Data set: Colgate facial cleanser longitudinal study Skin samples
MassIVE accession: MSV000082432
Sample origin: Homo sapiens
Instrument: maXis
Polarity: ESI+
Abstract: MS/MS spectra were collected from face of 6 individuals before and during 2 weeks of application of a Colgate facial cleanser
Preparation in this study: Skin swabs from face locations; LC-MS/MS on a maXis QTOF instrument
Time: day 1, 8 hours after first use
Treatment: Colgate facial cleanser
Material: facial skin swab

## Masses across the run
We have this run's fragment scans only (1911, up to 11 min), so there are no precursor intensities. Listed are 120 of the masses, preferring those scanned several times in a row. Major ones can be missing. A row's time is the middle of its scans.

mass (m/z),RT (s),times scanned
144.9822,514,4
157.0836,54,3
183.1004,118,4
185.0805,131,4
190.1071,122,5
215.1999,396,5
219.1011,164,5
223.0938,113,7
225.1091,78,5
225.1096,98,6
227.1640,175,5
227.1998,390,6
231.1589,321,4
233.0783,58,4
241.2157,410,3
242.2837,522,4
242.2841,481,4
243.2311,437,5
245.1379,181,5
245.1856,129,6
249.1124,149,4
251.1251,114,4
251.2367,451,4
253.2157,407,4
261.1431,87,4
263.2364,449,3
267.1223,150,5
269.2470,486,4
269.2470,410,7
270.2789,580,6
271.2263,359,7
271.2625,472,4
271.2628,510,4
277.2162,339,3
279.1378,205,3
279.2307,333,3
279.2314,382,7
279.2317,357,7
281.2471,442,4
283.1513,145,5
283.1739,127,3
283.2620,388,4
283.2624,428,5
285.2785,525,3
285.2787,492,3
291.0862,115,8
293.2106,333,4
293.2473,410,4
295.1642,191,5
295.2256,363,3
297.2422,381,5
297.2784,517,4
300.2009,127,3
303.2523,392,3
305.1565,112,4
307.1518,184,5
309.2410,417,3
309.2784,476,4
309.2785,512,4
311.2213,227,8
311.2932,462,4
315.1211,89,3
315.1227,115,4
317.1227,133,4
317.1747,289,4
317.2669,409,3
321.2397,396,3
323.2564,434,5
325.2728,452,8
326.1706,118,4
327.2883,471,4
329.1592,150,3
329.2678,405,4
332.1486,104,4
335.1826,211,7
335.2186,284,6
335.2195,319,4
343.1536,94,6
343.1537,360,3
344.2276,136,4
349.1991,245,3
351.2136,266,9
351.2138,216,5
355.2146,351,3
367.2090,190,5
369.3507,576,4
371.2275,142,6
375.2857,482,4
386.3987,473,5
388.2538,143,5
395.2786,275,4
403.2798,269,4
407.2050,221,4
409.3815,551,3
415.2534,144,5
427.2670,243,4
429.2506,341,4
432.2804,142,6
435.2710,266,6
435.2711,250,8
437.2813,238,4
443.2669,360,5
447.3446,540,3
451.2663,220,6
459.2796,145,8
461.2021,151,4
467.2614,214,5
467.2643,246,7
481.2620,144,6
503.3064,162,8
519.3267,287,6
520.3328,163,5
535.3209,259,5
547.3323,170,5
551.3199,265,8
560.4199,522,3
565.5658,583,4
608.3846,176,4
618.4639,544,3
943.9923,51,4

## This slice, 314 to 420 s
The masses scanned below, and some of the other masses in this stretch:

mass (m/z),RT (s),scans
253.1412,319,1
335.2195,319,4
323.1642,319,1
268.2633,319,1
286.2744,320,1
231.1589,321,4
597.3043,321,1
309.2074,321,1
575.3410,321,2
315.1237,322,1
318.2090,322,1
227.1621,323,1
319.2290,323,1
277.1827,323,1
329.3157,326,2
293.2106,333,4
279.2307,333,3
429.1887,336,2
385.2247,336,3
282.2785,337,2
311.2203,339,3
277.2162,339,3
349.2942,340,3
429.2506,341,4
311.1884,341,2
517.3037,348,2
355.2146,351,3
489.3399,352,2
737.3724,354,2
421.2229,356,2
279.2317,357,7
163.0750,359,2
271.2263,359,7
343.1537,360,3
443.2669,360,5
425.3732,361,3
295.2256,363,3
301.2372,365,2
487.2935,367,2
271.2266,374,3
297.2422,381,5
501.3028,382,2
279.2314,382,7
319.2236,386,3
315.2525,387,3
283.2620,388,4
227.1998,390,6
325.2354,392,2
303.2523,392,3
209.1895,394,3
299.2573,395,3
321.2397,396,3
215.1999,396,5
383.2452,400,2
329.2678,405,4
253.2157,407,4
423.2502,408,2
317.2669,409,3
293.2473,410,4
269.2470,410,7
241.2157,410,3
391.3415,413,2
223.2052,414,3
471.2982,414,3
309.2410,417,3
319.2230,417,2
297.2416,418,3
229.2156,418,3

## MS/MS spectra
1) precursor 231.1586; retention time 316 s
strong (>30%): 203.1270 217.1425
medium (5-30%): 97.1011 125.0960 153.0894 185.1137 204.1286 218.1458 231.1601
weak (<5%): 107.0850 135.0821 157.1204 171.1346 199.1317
[M+H]+ of C12H22O4; best candidate, uncertain: 9-O-ethyl 1-O-methyl nonanedioate, CCOC(=O)CCCCCCCC(=O)OC. Confidence 0.64. Likely class: Fatty Acyls.
Chance of each structure for C12H22O4 [M+H]+:
  9-O-ethyl 1-O-methyl nonanedioate, CCOC(=O)CCCCCCCC(=O)OC, p=64%
  none of these, p=36%
Annotated peaks:
  97.1011 C7H13+
  107.0850 C8H11+
  125.0960 C8H13O+
  203.1270 C10H19O4+ (loss of C2H4)
  217.1425 C11H21O4+ (loss of CH2)
  231.1601 C12H23O4+ (precursor)

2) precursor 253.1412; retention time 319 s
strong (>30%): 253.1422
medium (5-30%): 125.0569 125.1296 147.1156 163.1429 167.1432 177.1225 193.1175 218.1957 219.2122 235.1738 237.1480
Appears at about the same time as scan 1, and the two masses fit one molecule, C12H22O4, as [M+H]+ there and [M+Na]+ here. The ion is then C12H22NaO4+.

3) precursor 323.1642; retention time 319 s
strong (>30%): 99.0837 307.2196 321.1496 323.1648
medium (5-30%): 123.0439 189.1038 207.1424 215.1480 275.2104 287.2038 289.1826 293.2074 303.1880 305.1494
Tentative composition C16H28NaO3S+. This ion alone may not settle the call.

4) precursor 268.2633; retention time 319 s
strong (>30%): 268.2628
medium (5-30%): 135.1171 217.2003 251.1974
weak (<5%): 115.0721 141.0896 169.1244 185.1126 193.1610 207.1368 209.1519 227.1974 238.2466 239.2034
Tentative composition C17H34NO+. A better scan would help confirm this.

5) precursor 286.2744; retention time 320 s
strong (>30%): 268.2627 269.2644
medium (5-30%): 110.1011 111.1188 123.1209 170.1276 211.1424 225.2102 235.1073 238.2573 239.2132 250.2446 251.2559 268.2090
Ion C17H36NO2+, likely [M+H]+ of C17H35NO2; structure open. Some main peaks are unassigned, so the spectrum may be mixed.

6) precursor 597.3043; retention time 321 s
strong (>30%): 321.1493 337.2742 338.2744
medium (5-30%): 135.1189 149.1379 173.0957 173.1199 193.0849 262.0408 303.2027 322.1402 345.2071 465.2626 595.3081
Tentatively the lipid LPI 18:2 (C27H49O12P, [M+H]+). A better scan would help confirm this. Confidence 0.53.
Annotated peaks:
  173.0957 C12H13O+
  193.0849 C11H13O3+
  321.1493 C21H21O3+
  337.2742 C21H37O3+
  465.2626 C22H42O8P+

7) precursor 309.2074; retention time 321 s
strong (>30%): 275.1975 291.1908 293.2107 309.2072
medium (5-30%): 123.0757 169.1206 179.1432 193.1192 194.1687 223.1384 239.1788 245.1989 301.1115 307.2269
Tentative composition C18H29O4+. A better scan would help confirm this. Some main peaks are unassigned, so the spectrum may be mixed.

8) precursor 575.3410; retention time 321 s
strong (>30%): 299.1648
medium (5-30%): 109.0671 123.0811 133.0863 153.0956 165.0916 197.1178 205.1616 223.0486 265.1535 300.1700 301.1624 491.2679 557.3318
Tentative composition C29H51O11+. A better scan would help confirm this. Confidence 0.81.
Annotated peaks:
  123.0811 C8H11O+
  133.0863 C6H13O3+
  165.0916 C10H13O2+
  197.1178 C11H17O3+
  299.1648 C19H23O3+
  301.1624 C15H25O6+
  557.3318 C29H49O10+ (loss of H2O)

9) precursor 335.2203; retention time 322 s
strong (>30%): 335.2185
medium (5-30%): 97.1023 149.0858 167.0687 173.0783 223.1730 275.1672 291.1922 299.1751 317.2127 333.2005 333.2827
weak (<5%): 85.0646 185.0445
The ion is C20H31O4+. A better scan would help confirm this.

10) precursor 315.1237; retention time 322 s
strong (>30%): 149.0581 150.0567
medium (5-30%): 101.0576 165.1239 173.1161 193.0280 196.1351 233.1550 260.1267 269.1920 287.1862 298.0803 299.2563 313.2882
Tentative composition C18H19O5+. A better scan would help confirm this. Some main peaks are unassigned, so the spectrum may be mixed.

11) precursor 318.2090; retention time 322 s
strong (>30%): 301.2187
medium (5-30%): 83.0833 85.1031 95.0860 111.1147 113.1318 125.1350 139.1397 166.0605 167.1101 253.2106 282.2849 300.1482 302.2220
Tentative composition C16H32NO3S+. A better scan would help confirm this. Some main peaks are unassigned, so the spectrum may be mixed.

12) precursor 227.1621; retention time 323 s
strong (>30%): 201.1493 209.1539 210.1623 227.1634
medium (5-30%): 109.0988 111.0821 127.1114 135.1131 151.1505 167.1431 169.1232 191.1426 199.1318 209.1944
Tentative composition C13H23O3+. A better scan would help confirm this. Confidence 0.73.
Chance of each structure:
  6-(1-hydroxybutyl)-2,2,6-trimethyloxane-3-carboxylic acid, CCCC(O)C1(C)CCC(C(=O)O)C(C)(C)O1 as [M+H-H2O]+, p=9%
  CC1CCC2(O)C(C)(C)CC(=O)CC2(C)O1 as [M+H]+, p=5%
  none of these, p=86%
Annotated peaks:
  127.1114 C8H15O+
  167.1431 C11H19O+ (loss of C2H4O2)
  169.1232 C10H17O2+ (loss of C3H6O)
  191.1426 C13H19O+ (loss of 2 H2O)
  199.1318 C11H19O3+ (loss of C2H4)
  201.1493 C11H21O3+ (loss of C2H2)
  209.1539 C13H21O2+ (loss of H2O)
  227.1634 C13H23O3+ (precursor)

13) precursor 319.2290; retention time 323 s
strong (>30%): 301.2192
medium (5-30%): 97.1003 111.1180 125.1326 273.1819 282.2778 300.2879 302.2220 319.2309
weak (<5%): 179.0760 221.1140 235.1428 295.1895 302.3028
Tentative composition C20H31O3+. A better scan would help confirm this.

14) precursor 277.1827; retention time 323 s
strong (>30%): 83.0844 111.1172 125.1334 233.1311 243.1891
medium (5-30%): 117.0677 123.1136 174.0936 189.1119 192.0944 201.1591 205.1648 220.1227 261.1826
Tentative composition C14H29O3S+. Some main peaks are unassigned, so the spectrum may be mixed.

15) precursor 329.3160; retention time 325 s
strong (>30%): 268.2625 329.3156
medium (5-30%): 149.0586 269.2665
[M+H]+ of C19H40N2O2; probably N,N-dimethyl-3-(tetradecanoylamino)propan-1-amine oxide, CCCCCCCCCCCCCC(=O)NCCC[N+](C)(C)[O-] or a near isomer. Confidence 0.74.
Annotated peaks:
  268.2625 C17H34NO+ (loss of C2H7NO)
  329.3156 C19H41N2O2+ (precursor)

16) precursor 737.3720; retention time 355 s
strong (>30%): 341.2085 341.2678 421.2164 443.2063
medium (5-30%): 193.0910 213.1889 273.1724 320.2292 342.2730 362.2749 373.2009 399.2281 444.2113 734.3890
Best formula C41H46F2N8O3 as [M+H]+; not identified further.

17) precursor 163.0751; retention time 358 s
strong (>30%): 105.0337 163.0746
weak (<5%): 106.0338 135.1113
The ion is C10H11O2+. Possibly formed in the source. Confidence 0.99.
Annotated peaks:
  105.0337 C7H5O+ (loss of C3H6O)
  163.0746 C10H11O2+ (precursor)

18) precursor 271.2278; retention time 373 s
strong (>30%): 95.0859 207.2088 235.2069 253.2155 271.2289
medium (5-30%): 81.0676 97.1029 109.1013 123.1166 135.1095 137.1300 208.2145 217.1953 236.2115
Tentative composition C16H31O3+. Confidence 0.84.
Annotated peaks:
  95.0859 C7H11+
  109.1013 C8H13+
  123.1166 C9H15+
  207.2088 C15H27+ (loss of CH2O2 + H2O)
  217.1953 C16H25+ (loss of 3 H2O)
  235.2069 C16H27O+ (loss of 2 H2O)
  253.2155 C16H29O2+ (loss of H2O)
  271.2289 C16H31O3+ (precursor)

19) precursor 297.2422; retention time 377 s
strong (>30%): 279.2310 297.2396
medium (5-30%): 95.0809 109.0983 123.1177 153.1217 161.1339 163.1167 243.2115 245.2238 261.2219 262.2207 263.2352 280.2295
The ion is C18H33O3+. Confidence 1.00.
Annotated peaks:
  123.1177 C9H15+
  243.2115 C18H27+ (loss of 3 H2O)
  261.2219 C18H29O+ (loss of 2 H2O)
  279.2310 C18H31O2+ (loss of H2O)
  297.2396 C18H33O3+ (precursor)

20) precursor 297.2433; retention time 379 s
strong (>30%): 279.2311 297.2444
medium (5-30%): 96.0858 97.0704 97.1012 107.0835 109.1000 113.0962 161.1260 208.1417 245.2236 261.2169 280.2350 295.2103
Ion C18H33O3+, likely [M+H]+ of C18H32O3; structure open. Confidence 0.90.
Annotated peaks:
  97.1012 C7H13+
  109.1000 C8H13+
  113.0962 C7H13O+
  279.2311 C18H31O2+ (loss of H2O)
  297.2444 C18H33O3+ (precursor)

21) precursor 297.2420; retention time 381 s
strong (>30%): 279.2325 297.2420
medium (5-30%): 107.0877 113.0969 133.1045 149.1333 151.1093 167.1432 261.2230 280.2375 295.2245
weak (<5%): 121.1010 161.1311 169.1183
The ion is C18H33O3+. Confidence 0.99.
Annotated peaks:
  113.0969 C7H13O+
  121.1010 C9H13+
  149.1333 C11H17+
  161.1311 C12H17+
  167.1432 C11H19O+
  261.2230 C18H29O+ (loss of 2 H2O)
  279.2325 C18H31O2+ (loss of H2O)
  297.2420 C18H33O3+ (precursor)

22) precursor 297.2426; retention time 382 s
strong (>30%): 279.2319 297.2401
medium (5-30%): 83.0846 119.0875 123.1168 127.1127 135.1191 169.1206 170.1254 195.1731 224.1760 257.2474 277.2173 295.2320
The ion is C18H33O3+. Confidence 0.99.
Annotated peaks:
  83.0846 C6H11+
  123.1168 C9H15+
  127.1127 C8H15O+
  195.1731 C13H23O+
  279.2319 C18H31O2+ (loss of H2O)
  297.2401 C18H33O3+ (precursor)

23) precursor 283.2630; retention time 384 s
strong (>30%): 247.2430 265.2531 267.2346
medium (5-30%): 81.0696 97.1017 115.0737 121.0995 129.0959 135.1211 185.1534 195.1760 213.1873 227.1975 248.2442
The ion is C18H35O2+. Confidence 1.00.
Chance of each structure for C18H34O2 [M+H]+:
  5-tetradecyloxolan-2-one, CCCCCCCCCCCCCCC1CCC(=O)O1, p=10%
  none of these, p=90%
Annotated peaks:
  81.0696 C6H9+
  97.1017 C7H13+
  185.1534 C11H21O2+ (loss of C7H14)
  247.2430 C18H31+ (loss of 2 H2O)
  265.2531 C18H33O+ (loss of H2O)

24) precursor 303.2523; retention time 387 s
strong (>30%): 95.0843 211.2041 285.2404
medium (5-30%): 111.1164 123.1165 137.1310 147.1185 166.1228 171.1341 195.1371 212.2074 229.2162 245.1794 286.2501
C17H34O4, [M+H]+: MG 14:0 or an isomer (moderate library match). Class: monoacylglycerol.
Annotated peaks:
  95.0843 C7H11+
  111.1164 C8H15+
  123.1165 C9H15+
  137.1310 C10H17+
  211.2041 C14H27O+ (loss of C3H8O3)
  229.2162 C14H29O2+ (loss of C3H6O2)
  285.2404 C17H33O3+ (loss of H2O)

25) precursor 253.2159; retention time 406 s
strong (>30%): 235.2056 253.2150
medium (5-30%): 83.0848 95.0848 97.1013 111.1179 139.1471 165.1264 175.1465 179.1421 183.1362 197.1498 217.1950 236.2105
The ion is C16H29O2+. Confidence 0.99.
Annotated peaks:
  83.0848 C6H11+
  95.0848 C7H11+
  97.1013 C7H13+
  111.1179 C8H15+
  139.1471 C10H19+
  165.1264 C11H17O+ (loss of C5H12O)
  175.1465 C13H19+
  179.1421 C12H19O+ (loss of C4H10O)
  183.1362 C11H19O2+ (loss of C5H10)
  217.1950 C16H25+ (loss of 2 H2O)
  235.2056 C16H27O+ (loss of H2O)
  253.2150 C16H29O2+ (precursor)

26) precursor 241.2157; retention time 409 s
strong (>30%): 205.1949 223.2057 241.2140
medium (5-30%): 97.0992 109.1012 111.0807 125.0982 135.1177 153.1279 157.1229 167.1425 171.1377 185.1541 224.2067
Ion C15H29O2+, likely [M+H]+ of C15H28O2; structure open. Confidence 0.93.
Annotated peaks:
  109.1012 C8H13+
  111.0807 C7H11O+
  153.1279 C10H17O+ (loss of C5H12O)
  157.1229 C9H17O2+ (loss of C6H12)
  167.1425 C11H19O+ (loss of C4H10O)
  171.1377 C10H19O2+ (loss of C5H10)
  185.1541 C11H21O2+ (loss of C4H8)
  205.1949 C15H25+ (loss of 2 H2O)
  223.2057 C15H27O+ (loss of H2O)
  241.2140 C15H29O2+ (precursor)

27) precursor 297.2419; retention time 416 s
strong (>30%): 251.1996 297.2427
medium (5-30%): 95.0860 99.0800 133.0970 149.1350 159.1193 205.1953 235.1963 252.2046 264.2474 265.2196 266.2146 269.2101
The ion is C18H33O3+. Confidence 0.95.
Annotated peaks:
  95.0860 C7H11+
  99.0800 C6H11O+
  205.1953 C15H25+ (loss of C3H8O3)
  251.1996 C16H27O2+ (loss of C2H6O)
  269.2101 C16H29O3+ (loss of C2H4)
  297.2427 C18H33O3+ (precursor)

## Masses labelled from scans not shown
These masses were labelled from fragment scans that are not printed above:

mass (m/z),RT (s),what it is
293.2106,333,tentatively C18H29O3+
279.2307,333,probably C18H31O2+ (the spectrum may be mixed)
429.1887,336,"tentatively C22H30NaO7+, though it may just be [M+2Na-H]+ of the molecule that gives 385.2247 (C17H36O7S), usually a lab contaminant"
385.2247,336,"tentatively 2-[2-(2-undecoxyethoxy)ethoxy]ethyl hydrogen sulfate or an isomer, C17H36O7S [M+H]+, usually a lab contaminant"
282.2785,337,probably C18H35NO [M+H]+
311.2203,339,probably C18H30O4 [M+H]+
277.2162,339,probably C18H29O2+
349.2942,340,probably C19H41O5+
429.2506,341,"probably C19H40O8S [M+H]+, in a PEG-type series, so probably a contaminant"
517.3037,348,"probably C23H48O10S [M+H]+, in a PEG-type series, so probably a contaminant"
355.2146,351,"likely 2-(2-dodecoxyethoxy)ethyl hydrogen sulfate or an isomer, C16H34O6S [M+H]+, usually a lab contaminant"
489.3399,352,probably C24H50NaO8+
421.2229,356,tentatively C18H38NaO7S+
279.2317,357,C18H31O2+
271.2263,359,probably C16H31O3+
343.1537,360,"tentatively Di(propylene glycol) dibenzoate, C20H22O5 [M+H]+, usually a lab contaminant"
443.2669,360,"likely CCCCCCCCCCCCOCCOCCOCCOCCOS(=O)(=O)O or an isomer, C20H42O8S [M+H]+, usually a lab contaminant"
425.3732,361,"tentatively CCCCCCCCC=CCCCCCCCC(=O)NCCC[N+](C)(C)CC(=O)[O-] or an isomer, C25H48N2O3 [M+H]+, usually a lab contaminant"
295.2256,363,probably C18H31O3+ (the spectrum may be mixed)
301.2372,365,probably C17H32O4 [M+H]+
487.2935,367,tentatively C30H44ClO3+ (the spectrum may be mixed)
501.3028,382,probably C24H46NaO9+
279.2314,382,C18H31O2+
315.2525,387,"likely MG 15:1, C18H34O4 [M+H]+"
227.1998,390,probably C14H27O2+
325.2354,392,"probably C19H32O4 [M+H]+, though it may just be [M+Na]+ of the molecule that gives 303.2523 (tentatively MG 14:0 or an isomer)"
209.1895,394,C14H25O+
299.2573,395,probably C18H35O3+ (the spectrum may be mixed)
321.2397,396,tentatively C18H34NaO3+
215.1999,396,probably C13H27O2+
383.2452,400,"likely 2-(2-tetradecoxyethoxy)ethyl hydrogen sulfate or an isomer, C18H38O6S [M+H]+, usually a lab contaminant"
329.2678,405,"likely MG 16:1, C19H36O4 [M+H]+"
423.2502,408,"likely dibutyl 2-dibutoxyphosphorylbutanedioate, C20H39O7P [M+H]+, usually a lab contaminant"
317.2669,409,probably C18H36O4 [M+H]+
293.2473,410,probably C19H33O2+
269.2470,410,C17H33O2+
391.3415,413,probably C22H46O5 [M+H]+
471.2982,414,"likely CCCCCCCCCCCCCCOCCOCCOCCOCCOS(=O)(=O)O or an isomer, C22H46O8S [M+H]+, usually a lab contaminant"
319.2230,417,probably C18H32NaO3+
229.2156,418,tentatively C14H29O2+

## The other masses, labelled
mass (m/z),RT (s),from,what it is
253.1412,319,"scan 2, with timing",probably [M+Na]+ of the molecule that gives 231.1589 (tentatively 9-O-ethyl 1-O-methyl nonanedioate)
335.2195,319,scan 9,probably C20H31O4+
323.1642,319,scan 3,tentatively C16H28NaO3S+
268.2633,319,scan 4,tentatively C17H34NO+
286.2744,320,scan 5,probably C17H35NO2 [M+H]+ (the spectrum may be mixed)
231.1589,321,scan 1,"tentatively 9-O-ethyl 1-O-methyl nonanedioate, C12H22O4 [M+H]+"
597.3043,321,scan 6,"tentatively LPI 18:2, C27H49O12P [M+H]+"
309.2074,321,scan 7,tentatively C18H29O4+ (the spectrum may be mixed)
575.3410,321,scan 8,tentatively C29H51O11+
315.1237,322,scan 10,tentatively C18H19O5+ (the spectrum may be mixed)
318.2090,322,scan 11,tentatively C16H32NO3S+ (the spectrum may be mixed)
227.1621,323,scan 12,tentatively C13H23O3+
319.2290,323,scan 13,tentatively C20H31O3+
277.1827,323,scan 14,tentatively C14H29O3S+ (the spectrum may be mixed)
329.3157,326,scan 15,"likely N,N-dimethyl-3-(tetradecanoylamino)propan-1-amine oxide or an isomer, C19H40N2O2 [M+H]+, usually a lab contaminant"
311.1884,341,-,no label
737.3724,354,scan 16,probably C41H46F2N8O3 [M+H]+
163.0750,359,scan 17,C10H11O2+
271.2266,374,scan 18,tentatively C16H31O3+
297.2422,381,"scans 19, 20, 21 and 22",probably C18H32O3 [M+H]+
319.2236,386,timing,probably [M+Na]+ of the molecule that gives 297.2422 (C18H32O3)
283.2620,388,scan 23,C18H35O2+
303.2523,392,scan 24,"tentatively MG 14:0 or an isomer, C17H34O4 [M+H]+"
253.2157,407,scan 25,C16H29O2+
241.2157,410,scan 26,probably C15H28O2 [M+H]+
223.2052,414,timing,probably [M+H-H2O]+ of the molecule that gives 241.2157 (C15H28O2)
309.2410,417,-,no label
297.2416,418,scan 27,C18H33O3+

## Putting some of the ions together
- At 321 s, 2 masses probably come from one molecule, tentatively 9-O-ethyl 1-O-methyl nonanedioate (C12H22O4): 231.1589 [M+H]+ and 253.1412 [M+Na]+.
- At 381 s, 2 masses probably come from one molecule, C18H32O3: 297.2422 [M+H]+ and 319.2236 [M+Na]+.
- At 410 s, 2 masses probably come from one molecule, C15H28O2: 241.2157 [M+H]+ and 223.2052 [M+H-H2O]+.